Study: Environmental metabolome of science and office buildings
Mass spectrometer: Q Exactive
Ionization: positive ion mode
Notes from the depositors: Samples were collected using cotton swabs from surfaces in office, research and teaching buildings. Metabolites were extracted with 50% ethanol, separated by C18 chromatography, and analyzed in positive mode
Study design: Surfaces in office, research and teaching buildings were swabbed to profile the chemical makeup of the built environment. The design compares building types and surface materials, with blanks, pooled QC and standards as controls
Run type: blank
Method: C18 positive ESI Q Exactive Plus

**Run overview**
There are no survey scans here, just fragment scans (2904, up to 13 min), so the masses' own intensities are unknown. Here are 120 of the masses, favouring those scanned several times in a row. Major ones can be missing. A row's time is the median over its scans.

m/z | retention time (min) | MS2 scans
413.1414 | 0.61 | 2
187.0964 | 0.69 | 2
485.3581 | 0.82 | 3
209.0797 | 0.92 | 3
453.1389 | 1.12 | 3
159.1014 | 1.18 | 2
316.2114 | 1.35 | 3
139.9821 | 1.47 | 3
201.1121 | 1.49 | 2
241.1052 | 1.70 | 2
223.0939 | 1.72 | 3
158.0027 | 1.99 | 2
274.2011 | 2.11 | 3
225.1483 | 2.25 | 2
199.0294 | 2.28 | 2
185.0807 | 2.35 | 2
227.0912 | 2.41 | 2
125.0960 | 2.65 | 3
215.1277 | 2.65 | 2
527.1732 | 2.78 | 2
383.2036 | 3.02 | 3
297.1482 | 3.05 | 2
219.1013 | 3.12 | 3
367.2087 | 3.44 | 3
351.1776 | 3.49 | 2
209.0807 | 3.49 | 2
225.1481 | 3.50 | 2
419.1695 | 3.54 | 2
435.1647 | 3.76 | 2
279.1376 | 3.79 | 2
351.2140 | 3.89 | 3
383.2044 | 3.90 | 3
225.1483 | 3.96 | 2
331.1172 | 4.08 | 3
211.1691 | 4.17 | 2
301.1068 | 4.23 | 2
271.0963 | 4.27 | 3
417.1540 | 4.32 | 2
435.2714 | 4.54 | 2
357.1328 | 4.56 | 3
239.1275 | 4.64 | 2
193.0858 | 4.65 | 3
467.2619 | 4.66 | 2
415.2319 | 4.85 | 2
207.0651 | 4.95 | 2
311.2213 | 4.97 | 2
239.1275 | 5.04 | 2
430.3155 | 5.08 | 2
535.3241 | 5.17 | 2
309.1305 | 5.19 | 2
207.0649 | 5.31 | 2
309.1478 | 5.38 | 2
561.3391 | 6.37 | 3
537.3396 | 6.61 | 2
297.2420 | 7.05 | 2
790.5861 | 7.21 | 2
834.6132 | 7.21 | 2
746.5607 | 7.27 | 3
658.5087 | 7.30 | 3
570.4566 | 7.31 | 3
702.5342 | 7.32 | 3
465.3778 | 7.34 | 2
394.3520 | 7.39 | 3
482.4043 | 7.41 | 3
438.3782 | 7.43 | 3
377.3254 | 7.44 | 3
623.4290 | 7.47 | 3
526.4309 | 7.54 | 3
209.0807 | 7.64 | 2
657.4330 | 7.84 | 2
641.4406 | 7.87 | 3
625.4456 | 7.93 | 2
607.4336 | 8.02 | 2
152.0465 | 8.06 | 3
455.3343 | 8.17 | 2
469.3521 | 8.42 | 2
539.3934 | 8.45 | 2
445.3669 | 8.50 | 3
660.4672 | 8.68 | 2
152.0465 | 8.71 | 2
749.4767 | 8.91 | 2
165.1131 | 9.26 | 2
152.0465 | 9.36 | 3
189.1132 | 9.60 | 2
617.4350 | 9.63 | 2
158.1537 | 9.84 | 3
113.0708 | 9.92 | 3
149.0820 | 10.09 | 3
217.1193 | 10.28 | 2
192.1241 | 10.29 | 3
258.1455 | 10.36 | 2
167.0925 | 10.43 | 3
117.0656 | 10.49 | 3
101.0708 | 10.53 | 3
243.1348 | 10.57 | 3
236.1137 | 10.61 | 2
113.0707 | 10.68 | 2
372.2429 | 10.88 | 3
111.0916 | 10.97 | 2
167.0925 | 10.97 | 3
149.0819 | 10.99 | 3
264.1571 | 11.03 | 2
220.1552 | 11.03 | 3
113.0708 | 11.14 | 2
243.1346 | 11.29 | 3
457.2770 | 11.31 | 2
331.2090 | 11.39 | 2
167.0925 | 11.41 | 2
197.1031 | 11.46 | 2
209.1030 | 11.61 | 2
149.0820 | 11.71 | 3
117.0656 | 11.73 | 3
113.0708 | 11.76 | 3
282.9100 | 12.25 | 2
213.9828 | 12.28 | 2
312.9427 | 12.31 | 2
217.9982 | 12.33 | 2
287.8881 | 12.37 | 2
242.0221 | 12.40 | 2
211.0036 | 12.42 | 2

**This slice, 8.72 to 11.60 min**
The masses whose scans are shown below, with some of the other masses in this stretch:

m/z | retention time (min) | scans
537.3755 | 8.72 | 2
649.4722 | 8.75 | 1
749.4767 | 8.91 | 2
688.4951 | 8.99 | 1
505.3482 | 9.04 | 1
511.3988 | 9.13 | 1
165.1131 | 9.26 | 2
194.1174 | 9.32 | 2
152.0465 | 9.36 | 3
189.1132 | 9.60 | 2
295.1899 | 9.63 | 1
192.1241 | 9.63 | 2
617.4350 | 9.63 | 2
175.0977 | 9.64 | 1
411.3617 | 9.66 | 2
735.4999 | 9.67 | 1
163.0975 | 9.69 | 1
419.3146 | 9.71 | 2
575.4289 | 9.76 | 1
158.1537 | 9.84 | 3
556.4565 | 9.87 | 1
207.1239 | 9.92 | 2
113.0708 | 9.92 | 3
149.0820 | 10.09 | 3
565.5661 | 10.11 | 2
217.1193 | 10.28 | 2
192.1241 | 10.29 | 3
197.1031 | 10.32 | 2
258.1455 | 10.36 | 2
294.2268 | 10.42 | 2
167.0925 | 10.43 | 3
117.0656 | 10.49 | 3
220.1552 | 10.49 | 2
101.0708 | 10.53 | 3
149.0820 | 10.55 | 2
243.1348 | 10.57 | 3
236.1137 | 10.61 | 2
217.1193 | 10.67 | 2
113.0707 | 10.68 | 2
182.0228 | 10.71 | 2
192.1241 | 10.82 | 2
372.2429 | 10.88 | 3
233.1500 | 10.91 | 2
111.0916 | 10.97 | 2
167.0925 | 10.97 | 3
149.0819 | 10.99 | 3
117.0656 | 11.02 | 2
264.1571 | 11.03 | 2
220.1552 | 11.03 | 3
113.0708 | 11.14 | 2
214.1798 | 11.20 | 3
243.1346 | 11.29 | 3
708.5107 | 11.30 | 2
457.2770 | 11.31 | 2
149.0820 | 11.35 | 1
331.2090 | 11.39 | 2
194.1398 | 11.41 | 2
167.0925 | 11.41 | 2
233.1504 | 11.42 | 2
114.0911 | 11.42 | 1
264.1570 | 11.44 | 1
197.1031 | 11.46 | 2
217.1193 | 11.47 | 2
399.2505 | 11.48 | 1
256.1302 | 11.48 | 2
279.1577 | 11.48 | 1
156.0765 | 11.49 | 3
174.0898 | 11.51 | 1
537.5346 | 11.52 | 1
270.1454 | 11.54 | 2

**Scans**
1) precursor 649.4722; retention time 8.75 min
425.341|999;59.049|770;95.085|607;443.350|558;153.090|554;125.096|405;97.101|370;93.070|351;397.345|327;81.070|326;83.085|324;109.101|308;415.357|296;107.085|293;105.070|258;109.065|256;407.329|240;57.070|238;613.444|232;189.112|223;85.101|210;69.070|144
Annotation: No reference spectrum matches. No formula scored well. By mass alone: 109.101 C8H13+, 109.065 C7H9O+, 107.085 C8H11+, 105.070 C8H9+, 97.101 C7H13+, 95.085 C7H11+, 93.070 C7H9+, 85.101 C6H13+, 83.085 C6H11+, 81.070 C6H9+, 69.070 C5H9+, 59.049 C3H7O+, 57.070 C4H9+.

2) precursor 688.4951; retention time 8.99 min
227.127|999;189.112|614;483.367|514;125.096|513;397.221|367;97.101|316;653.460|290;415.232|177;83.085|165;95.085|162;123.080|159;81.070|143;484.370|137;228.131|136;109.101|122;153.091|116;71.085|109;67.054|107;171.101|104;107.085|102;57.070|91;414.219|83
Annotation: Tentative composition C37H70NO10+.
Assigned peaks:
m/z 653.460 C37H65O9+ loss of H2O + NH3
m/z 483.367 C28H51O6+
m/z 415.232 C21H35O8+
m/z 227.127 C12H19O4+
m/z 189.112 C9H17O4+
m/z 171.101 C9H15O3+
m/z 153.091 C9H13O2+
m/z 123.080 C8H11O+
m/z 109.101 C8H13+
m/z 107.085 C8H11+
m/z 97.101 C7H13+
m/z 95.085 C7H11+
m/z 83.085 C6H11+
m/z 81.070 C6H9+
m/z 71.085 C5H11+
m/z 67.054 C5H7+
m/z 57.070 C4H9+

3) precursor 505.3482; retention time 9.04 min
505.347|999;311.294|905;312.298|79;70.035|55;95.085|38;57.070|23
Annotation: Tentative composition C28H50NaO6+.
Assigned peaks:
m/z 505.347 precursor
m/z 311.294 C20H39O2+
m/z 95.085 C7H11+

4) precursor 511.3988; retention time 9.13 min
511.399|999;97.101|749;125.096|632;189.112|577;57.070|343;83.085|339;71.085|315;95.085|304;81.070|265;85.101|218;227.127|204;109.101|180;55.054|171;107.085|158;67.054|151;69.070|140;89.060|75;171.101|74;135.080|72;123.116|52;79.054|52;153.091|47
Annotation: Tentative composition C30H55O6+.
Assigned peaks:
m/z 511.399 precursor
m/z 227.127 C12H19O4+
m/z 189.112 C9H17O4+
m/z 171.101 C9H15O3+
m/z 153.091 C9H13O2+
m/z 135.080 C9H11O+
m/z 123.116 C9H15+
m/z 109.101 C8H13+
m/z 107.085 C8H11+
m/z 97.101 C7H13+
m/z 95.085 C7H11+
m/z 85.101 C6H13+
m/z 83.085 C6H11+
m/z 81.070 C6H9+
m/z 79.054 C6H7+
m/z 71.085 C5H11+
m/z 69.070 C5H9+
m/z 67.054 C5H7+
m/z 57.070 C4H9+
m/z 55.054 C4H7+

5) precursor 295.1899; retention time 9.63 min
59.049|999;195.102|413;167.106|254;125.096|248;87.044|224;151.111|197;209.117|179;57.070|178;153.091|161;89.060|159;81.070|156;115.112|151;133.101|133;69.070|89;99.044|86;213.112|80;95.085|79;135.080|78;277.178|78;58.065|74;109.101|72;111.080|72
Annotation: Ion formula C17H27O4+; adduct and structure open.
Assigned peaks:
m/z 213.112 C11H17O4+ loss of C6H10
m/z 209.117 C12H17O3+ loss of C5H10O
m/z 195.102 C11H15O3+
m/z 167.106 C10H15O2+
m/z 153.091 C9H13O2+
m/z 151.111 C10H15O+
m/z 135.080 C9H11O+
m/z 133.101 C10H13+
m/z 115.112 C7H15O+
m/z 111.080 C7H11O+
m/z 109.101 C8H13+
m/z 99.044 C5H7O2+
m/z 95.085 C7H11+
m/z 87.044 C4H7O2+
m/z 81.070 C6H9+
m/z 69.070 C5H9+
m/z 59.049 C3H7O+
m/z 57.070 C4H9+

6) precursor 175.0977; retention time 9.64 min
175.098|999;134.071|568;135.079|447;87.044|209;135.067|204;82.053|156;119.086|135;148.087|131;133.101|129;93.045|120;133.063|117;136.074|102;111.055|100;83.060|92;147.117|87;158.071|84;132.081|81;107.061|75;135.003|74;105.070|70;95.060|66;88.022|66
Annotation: Ion formula C9H11N4+; adduct and structure open.
Assigned peaks:
m/z 175.098 precursor
m/z 158.071 C9H8N3+ loss of NH3
m/z 148.087 C8H10N3+ loss of HCN
m/z 136.074 C6H8N4+•
m/z 135.079 C7H9N3+•
m/z 135.067 C6H7N4+ loss of C3H4
m/z 134.071 C7H8N3+ loss of C2H3N
m/z 133.063 C7H7N3+•
m/z 107.061 C6H7N2+ loss of C3H4N2
m/z 95.060 C5H7N2+ loss of C4H4N2
m/z 93.045 C5H5N2+ loss of C4H6N2
m/z 83.060 C4H7N2+ loss of C5H4N2

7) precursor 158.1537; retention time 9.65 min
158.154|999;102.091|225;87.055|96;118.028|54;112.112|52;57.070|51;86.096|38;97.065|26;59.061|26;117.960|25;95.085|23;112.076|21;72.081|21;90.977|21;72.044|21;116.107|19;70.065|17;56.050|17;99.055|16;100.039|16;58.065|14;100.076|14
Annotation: Ion C9H20NO+, likely [M+H]+ of C9H19NO; structure open.
Assigned peaks:
m/z 158.154 precursor
m/z 116.107 C6H14NO+ loss of C3H6
m/z 112.112 C7H14N+ loss of C2H6O
m/z 102.091 C5H12NO+ loss of C4H8
m/z 100.076 C5H10NO+ loss of C4H10
m/z 95.085 C7H11+
m/z 86.096 C5H12N+ loss of C4H8O
m/z 72.081 C4H10N+ loss of C5H10O
m/z 72.044 C3H6NO+ loss of C6H14
m/z 70.065 C4H8N+ loss of C5H12O
m/z 58.065 C3H8N+
m/z 57.070 C4H9+
m/z 56.050 C3H6N+

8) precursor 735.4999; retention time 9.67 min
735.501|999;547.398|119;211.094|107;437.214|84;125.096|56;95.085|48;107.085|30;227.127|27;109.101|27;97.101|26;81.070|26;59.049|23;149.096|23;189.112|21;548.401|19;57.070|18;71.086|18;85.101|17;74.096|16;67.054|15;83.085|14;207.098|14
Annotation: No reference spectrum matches. No formula scored well. By mass alone: 149.096 C10H13O+, 109.101 C8H13+, 107.085 C8H11+, 97.101 C7H13+, 95.085 C7H11+, 85.101 C6H13+, 83.085 C6H11+, 81.070 C6H9+, 74.096 C4H12N+, 71.086 C5H11+, 67.054 C5H7+, 59.049 C3H7O+, 57.070 C4H9+.

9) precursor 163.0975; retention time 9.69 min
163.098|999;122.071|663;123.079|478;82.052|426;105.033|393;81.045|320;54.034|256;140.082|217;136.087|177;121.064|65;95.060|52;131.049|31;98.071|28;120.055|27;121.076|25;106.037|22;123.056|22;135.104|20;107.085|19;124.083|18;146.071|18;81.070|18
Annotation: Ion formula C8H11N4+; adduct and structure open.
Assigned peaks:
m/z 163.098 precursor
m/z 136.087 C7H10N3+ loss of HCN
m/z 123.079 C6H9N3+•
m/z 122.071 C6H8N3+ loss of C2H3N
m/z 120.055 C6H6N3+ loss of C2H5N
m/z 98.071 C4H8N3+ loss of C4H3N
m/z 95.060 C5H7N2+ loss of C3H4N2
m/z 81.045 C4H5N2+ loss of C4H6N2
m/z 54.034 C3H4N+

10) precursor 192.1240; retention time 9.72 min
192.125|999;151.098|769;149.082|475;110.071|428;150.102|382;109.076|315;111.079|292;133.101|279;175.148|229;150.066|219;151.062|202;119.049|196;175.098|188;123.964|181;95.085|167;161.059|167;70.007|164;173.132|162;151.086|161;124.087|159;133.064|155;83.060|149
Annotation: Ion formula C9H14N5+; adduct and structure open.
Assigned peaks:
m/z 192.125 precursor
m/z 175.098 C9H11N4+ loss of NH3
m/z 151.098 C7H11N4+ loss of C2H3N
m/z 150.102 C8H12N3+ loss of CH2N2
m/z 149.082 C7H9N4+ loss of C2H5N
m/z 124.087 C6H10N3+ loss of C3H4N2
m/z 110.071 C5H8N3+ loss of C4H6N2
m/z 109.076 C6H9N2+ loss of C3H5N3
m/z 83.060 C4H7N2+

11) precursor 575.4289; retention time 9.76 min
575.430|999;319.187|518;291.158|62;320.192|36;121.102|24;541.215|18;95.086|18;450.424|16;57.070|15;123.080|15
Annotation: Ion C33H60NaO6+, likely [M+Na]+ of C33H60O6; structure open.
Assigned peaks:
m/z 575.430 precursor
m/z 319.187 C17H28NaO4+
m/z 291.158 C17H23O4+
m/z 121.102 C9H13+

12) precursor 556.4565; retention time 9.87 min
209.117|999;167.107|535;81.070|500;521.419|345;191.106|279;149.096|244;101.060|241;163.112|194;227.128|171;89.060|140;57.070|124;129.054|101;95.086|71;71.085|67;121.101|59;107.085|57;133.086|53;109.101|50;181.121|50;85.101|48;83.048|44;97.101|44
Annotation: Ion C32H62NO6+, likely [M+NH4]+ of C32H58O6; structure open.
Assigned peaks:
m/z 521.419 C32H57O5+ loss of H2O + NH3
m/z 227.128 C12H19O4+
m/z 209.117 C12H17O3+
m/z 191.106 C12H15O2+
m/z 181.121 C11H17O2+
m/z 167.107 C10H15O2+
m/z 163.112 C11H15O+
m/z 149.096 C10H13O+
m/z 129.054 C6H9O3+
m/z 121.101 C9H13+
m/z 109.101 C8H13+
m/z 107.085 C8H11+
m/z 101.060 C5H9O2+
m/z 97.101 C7H13+
m/z 95.086 C7H11+
m/z 85.101 C6H13+
m/z 83.048 C5H7O+
m/z 81.070 C6H9+
m/z 71.085 C5H11+
m/z 57.070 C4H9+

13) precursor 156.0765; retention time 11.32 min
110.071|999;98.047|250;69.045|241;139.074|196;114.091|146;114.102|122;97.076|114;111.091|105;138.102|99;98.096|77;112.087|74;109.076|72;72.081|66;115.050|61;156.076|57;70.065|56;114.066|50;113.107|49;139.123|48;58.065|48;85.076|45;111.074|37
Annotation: Likely histidine, NC(Cc1c[nH]cn1)C(=O)O (C6H9N3O2, [M+H]+).
Assigned peaks:
m/z 156.076 precursor
m/z 139.074 C6H9N3O+•
m/z 115.050 C4H7N2O2+ loss of C2H3N
m/z 114.066 C4H8N3O+ loss of C2H2O
m/z 112.087 C5H10N3+ loss of CO2
m/z 110.071 C5H8N3+ histidine immonium
m/z 97.076 C5H9N2+ loss of CHNO2
m/z 85.076 C4H9N2+ loss of C2HNO2
m/z 72.081 C4H10N+ loss of C2N2O2
m/z 70.065 C4H8N+ loss of C2H2N2O2
m/z 69.045 C3H5N2+ loss of C3H5NO2
m/z 58.065 C3H8N+ loss of C3H2N2O2
Chance of each structure for C6H9N3O2 [M+H]+:
histidine, NC(Cc1c[nH]cn1)C(=O)O: 0.76
not listed: 0.24

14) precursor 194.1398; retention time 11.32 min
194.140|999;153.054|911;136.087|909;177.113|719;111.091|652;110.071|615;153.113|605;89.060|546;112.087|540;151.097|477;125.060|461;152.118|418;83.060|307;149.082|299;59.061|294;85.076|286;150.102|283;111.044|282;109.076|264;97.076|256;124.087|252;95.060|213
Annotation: Tentative composition C9H16N5+.
Assigned peaks:
m/z 194.140 precursor
m/z 153.113 C7H13N4+ loss of C2H3N
m/z 152.118 C8H14N3+ loss of CH2N2
m/z 151.097 C7H11N4+ loss of C2H5N
m/z 150.102 C8H12N3+ loss of CH4N2
m/z 149.082 C7H9N4+ loss of C2H7N
m/z 136.087 C7H10N3+ loss of C2H6N2
m/z 124.087 C6H10N3+ loss of C3H6N2
m/z 112.087 C5H10N3+ loss of C4H6N2
m/z 111.091 C6H11N2+ loss of C3H5N3
m/z 110.071 C5H8N3+ loss of C4H8N2
m/z 109.076 C6H9N2+ loss of C3H7N3
m/z 97.076 C5H9N2+ loss of C4H7N3
m/z 95.060 C5H7N2+ loss of C4H9N3
m/z 85.076 C4H9N2+
m/z 83.060 C4H7N2+
m/z 59.061 C2H7N2+

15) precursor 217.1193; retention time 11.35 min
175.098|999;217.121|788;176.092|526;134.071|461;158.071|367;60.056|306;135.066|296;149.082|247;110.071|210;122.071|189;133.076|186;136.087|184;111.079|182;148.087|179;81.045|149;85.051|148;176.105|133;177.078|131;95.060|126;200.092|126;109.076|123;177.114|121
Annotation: Tentative composition C10H13N6+.
Assigned peaks:
m/z 217.121 precursor
m/z 200.092 C10H10N5+ loss of NH3
m/z 176.105 C9H12N4+•
m/z 176.092 C8H10N5+ loss of C2H3N
m/z 175.098 C9H11N4+ loss of CH2N2
m/z 158.071 C9H8N3+ loss of CH5N3
m/z 149.082 C7H9N4+ loss of C3H4N2
m/z 148.087 C8H10N3+ loss of C2H3N3
m/z 136.087 C7H10N3+ loss of C3H3N3
m/z 135.066 C6H7N4+ loss of C4H6N2
m/z 134.071 C7H8N3+ loss of C3H5N3
m/z 133.076 C8H9N2+ loss of C2H4N4
m/z 122.071 C6H8N3+ loss of C4H5N3
m/z 110.071 C5H8N3+
m/z 109.076 C6H9N2+
m/z 95.060 C5H7N2+
m/z 81.045 C4H5N2+

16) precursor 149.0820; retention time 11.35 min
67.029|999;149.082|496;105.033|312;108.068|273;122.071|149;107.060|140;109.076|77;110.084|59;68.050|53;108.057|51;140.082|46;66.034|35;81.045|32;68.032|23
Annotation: Ion C7H9N4+, likely [M+H]+ of C7H8N4; structure open.
Assigned peaks:
m/z 149.082 precursor
m/z 122.071 C6H8N3+ loss of HCN
m/z 109.076 C6H9N2+ loss of CN2
m/z 108.068 C6H8N2+•
m/z 107.060 C6H7N2+ loss of CH2N2
m/z 68.050 C4H6N+ loss of C3H3N3
m/z 67.029 C3H3N2+ loss of C4H6N2
Chance of each structure for C7H8N4 [M+H]+:
(4,6-Dimethylpyrimidin-2-yl)cyanamide, Cc1cc(C)nc(NC#N)n1: 0.09
(2,6-dimethylpyrimidin-4-yl)cyanamide, Cc1cc(NC#N)nc(C)n1: 0.09
5,7-dimethyl-[1,2,4]triazolo[1,5-a]pyrimidine, Cc1cc(C)n2ncnc2n1: 0.06
not listed: 0.76

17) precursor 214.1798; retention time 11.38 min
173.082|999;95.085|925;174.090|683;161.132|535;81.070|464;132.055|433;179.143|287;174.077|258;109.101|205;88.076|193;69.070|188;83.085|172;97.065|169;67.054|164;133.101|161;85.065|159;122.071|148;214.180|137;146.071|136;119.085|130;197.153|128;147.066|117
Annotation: Ion C12H24NO2+, likely [M+NH4]+ of C12H20O2; structure open.
Assigned peaks:
m/z 214.180 precursor
m/z 197.153 C12H21O2+ loss of NH3
m/z 179.143 C12H19O+ loss of H2O + NH3
m/z 161.132 C12H17+ loss of 2 H2O + NH3
m/z 133.101 C10H13+
m/z 119.085 C9H11+
m/z 109.101 C8H13+
m/z 97.065 C6H9O+
m/z 95.085 C7H11+
m/z 85.065 C5H9O+
m/z 83.085 C6H11+
m/z 81.070 C6H9+
m/z 69.070 C5H9+
m/z 67.054 C5H7+

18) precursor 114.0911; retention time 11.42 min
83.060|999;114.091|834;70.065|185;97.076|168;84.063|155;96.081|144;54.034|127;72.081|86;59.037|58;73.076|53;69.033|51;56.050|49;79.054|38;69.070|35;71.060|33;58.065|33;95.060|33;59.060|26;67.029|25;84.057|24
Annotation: Ion C6H12NO+, likely [M+H]+ of C6H11NO; structure open.

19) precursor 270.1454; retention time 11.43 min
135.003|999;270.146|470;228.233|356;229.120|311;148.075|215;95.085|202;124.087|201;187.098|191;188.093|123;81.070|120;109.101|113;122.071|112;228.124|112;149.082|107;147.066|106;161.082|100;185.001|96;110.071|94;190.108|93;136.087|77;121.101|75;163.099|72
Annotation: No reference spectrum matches. No formula scored well. Precursor loses C6H10O4 to 124.087. By mass alone: 161.082 C8H9N4+, 147.066 C7H7N4+, 136.087 C7H10N3+, 124.087 C6H10N3+, 122.071 C6H8N3+, 121.101 C9H13+, 110.071 C5H8N3+, 109.101 C8H13+, 95.085 C7H11+, 81.070 C6H9+.

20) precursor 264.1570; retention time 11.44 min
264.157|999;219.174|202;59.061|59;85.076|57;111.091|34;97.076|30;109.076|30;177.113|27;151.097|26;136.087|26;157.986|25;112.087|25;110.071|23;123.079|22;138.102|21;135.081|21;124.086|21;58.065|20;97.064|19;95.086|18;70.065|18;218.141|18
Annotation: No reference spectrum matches. No formula scored well. By mass alone: 151.097 C7H11N4+, 112.087 C5H10N3+, 111.091 C6H11N2+, 97.076 C5H9N2+, 97.064 C6H9O+, 95.086 C7H11+, 85.076 C4H9N2+, 70.065 C4H8N+, 59.061 C2H7N2+, 58.065 C3H8N+.

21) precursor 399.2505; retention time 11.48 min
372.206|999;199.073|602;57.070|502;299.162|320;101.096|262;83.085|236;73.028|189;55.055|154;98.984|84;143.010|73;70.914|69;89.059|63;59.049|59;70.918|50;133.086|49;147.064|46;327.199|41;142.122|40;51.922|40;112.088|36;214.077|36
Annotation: [M+H]+ of C18H39O7P: Tri(butoxyethyl)phosphate, CCCCOCCOP(=O)(OCCOCCCC)OCCOCCCC. Likely class: Organic phosphoric acids and derivatives.
Assigned peaks:
m/z 299.162 C12H28O6P+
m/z 199.073 C6H16O5P+
m/z 147.064 C6H11O4+
m/z 143.010 C2H8O5P+
m/z 133.086 C6H13O3+
m/z 101.096 C6H13O+
m/z 98.984 H4O4P+
m/z 89.059 C4H9O2+
m/z 83.085 C6H11+
m/z 73.028 C3H5O2+
m/z 59.049 C3H7O+
m/z 57.070 C4H9+
m/z 55.055 C4H7+
Chance of each structure for C18H39O7P [M+H]+:
Tri(butoxyethyl)phosphate, CCCCOCCOP(=O)(OCCOCCCC)OCCOCCCC: 0.93
not listed: 0.07

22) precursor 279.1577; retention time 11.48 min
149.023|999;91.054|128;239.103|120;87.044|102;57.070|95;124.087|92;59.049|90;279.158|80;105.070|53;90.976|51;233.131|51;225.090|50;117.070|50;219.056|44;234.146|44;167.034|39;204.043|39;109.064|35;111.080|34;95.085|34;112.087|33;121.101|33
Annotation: Tentative composition C16H23O4+. Likely class: Benzene and substituted derivatives.
Assigned peaks:
m/z 279.158 precursor
m/z 149.023 C8H5O3+
m/z 117.070 C9H9+
m/z 105.070 C8H9+
m/z 91.054 C7H7+
m/z 87.044 C4H7O2+
m/z 59.049 C3H7O+
m/z 57.070 C4H9+
Chance of each structure for C16H22O4 [M+H]+:
Octyl hydrogen phthalate, CCCCCCCCOC(=O)c1ccccc1C(=O)O: 0.10
Diisobutyl phthalate, CC(C)COC(=O)c1ccccc1C(=O)OCC(C)C: 0.05
not listed: 0.85

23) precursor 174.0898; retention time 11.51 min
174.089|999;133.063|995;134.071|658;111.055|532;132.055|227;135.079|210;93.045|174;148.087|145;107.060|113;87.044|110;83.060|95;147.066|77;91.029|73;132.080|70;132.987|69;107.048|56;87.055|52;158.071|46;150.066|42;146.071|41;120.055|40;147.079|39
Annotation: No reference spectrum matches. No formula scored well. By mass alone: 147.066 C7H7N4+, 134.071 C7H8N3+, 132.080 C9H10N+, 132.055 C7H6N3+, 107.060 C6H7N2+.

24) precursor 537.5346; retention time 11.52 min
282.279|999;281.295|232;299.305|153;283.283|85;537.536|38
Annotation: Tentatively N-[2-(hexadecanoylamino)ethyl]hexadecanamide, CCCCCCCCCCCCCCCC(=O)NCCNC(=O)CCCCCCCCCCCCCCC or a related isomer (C34H68N2O2, [M+H]+). Likely class: Fatty Acyls.
Assigned peaks:
m/z 537.536 precursor
m/z 299.305 C18H39N2O+
m/z 282.279 C18H36NO+
m/z 281.295 C18H37N2+

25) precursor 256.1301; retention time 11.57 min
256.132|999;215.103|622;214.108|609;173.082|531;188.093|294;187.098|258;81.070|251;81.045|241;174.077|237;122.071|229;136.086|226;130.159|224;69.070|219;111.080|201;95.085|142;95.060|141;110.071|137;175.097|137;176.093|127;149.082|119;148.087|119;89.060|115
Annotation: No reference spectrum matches. No formula scored well. By mass alone: 174.077 C8H8N5+, 149.082 C7H9N4+, 148.087 C8H10N3+, 136.086 C7H10N3+, 130.159 C8H20N+, 122.071 C6H8N3+, 111.080 C7H11O+, 110.071 C5H8N3+, 95.085 C7H11+, 95.060 C5H7N2+, 89.060 C4H9O2+, 81.070 C6H9+, 81.045 C4H5N2+, 69.070 C5H9+. Often a marker: 110.071 (histidine immonium), 89.060 (polyethylene glycol unit); isomers are possible.

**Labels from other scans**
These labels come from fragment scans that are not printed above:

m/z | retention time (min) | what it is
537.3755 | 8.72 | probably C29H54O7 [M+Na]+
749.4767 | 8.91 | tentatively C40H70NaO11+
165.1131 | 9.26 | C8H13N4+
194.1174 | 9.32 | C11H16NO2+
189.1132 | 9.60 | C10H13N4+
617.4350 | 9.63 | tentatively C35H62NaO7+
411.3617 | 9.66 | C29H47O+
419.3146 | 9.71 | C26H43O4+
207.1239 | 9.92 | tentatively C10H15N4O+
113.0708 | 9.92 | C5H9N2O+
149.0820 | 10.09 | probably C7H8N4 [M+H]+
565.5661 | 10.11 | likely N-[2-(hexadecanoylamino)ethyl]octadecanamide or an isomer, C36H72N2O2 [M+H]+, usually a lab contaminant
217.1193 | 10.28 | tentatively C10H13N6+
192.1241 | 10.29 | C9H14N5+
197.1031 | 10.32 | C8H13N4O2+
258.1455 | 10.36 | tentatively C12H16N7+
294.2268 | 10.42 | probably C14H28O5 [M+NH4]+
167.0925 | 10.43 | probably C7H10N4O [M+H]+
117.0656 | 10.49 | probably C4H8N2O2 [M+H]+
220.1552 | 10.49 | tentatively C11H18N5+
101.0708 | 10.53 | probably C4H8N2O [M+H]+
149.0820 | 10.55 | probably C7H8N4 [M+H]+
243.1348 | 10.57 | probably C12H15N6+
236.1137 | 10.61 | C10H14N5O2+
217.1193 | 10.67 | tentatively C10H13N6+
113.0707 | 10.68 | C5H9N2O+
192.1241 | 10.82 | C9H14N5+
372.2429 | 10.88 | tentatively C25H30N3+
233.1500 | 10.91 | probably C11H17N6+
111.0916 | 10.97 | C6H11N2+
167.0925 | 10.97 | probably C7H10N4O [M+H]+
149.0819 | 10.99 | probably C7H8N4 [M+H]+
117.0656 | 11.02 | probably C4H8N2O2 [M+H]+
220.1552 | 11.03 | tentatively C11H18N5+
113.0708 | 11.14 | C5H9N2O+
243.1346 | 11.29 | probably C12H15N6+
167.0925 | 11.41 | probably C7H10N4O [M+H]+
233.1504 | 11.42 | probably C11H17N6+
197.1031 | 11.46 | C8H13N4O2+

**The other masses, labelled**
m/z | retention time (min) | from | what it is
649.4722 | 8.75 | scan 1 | unlabelled
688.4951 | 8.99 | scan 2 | tentatively C37H70NO10+
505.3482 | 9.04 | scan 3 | tentatively C28H50NaO6+
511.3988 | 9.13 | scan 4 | tentatively C30H55O6+
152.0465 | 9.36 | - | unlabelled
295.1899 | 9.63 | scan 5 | C17H27O4+
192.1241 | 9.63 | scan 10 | C9H14N5+
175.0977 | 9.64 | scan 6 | C9H11N4+
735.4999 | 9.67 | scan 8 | unlabelled
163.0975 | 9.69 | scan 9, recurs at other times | C8H11N4+ (perhaps background, or a peak's tail)
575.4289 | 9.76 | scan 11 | probably C33H60O6 [M+Na]+
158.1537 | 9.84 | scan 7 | probably C9H19NO [M+H]+
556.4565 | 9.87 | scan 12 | probably C32H58O6 [M+NH4]+
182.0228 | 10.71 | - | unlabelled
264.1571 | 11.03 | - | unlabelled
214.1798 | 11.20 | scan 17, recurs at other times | probably C12H20O2 [M+NH4]+ (perhaps background, or a peak's tail)
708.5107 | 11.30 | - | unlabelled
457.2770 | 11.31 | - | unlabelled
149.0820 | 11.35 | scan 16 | probably C7H8N4 [M+H]+
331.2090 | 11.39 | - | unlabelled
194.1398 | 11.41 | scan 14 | tentatively C9H16N5+
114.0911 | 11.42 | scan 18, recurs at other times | probably C6H11NO [M+H]+ (perhaps background, or a peak's tail)
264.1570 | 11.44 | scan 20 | unlabelled
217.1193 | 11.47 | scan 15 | tentatively C10H13N6+
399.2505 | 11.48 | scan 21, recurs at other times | Tri(butoxyethyl)phosphate, C18H39O7P [M+H]+, usually a lab contaminant (perhaps background, or a peak's tail)
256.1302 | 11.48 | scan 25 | unlabelled
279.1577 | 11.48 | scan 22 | tentatively C16H23O4+
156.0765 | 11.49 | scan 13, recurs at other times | likely histidine, C6H9N3O2 [M+H]+ (perhaps background, or a peak's tail)
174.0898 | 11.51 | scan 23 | unlabelled
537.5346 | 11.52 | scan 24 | tentatively N-[2-(hexadecanoylamino)ethyl]hexadecanamide or an isomer, C34H68N2O2 [M+H]+, usually a lab contaminant
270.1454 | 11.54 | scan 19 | unlabelled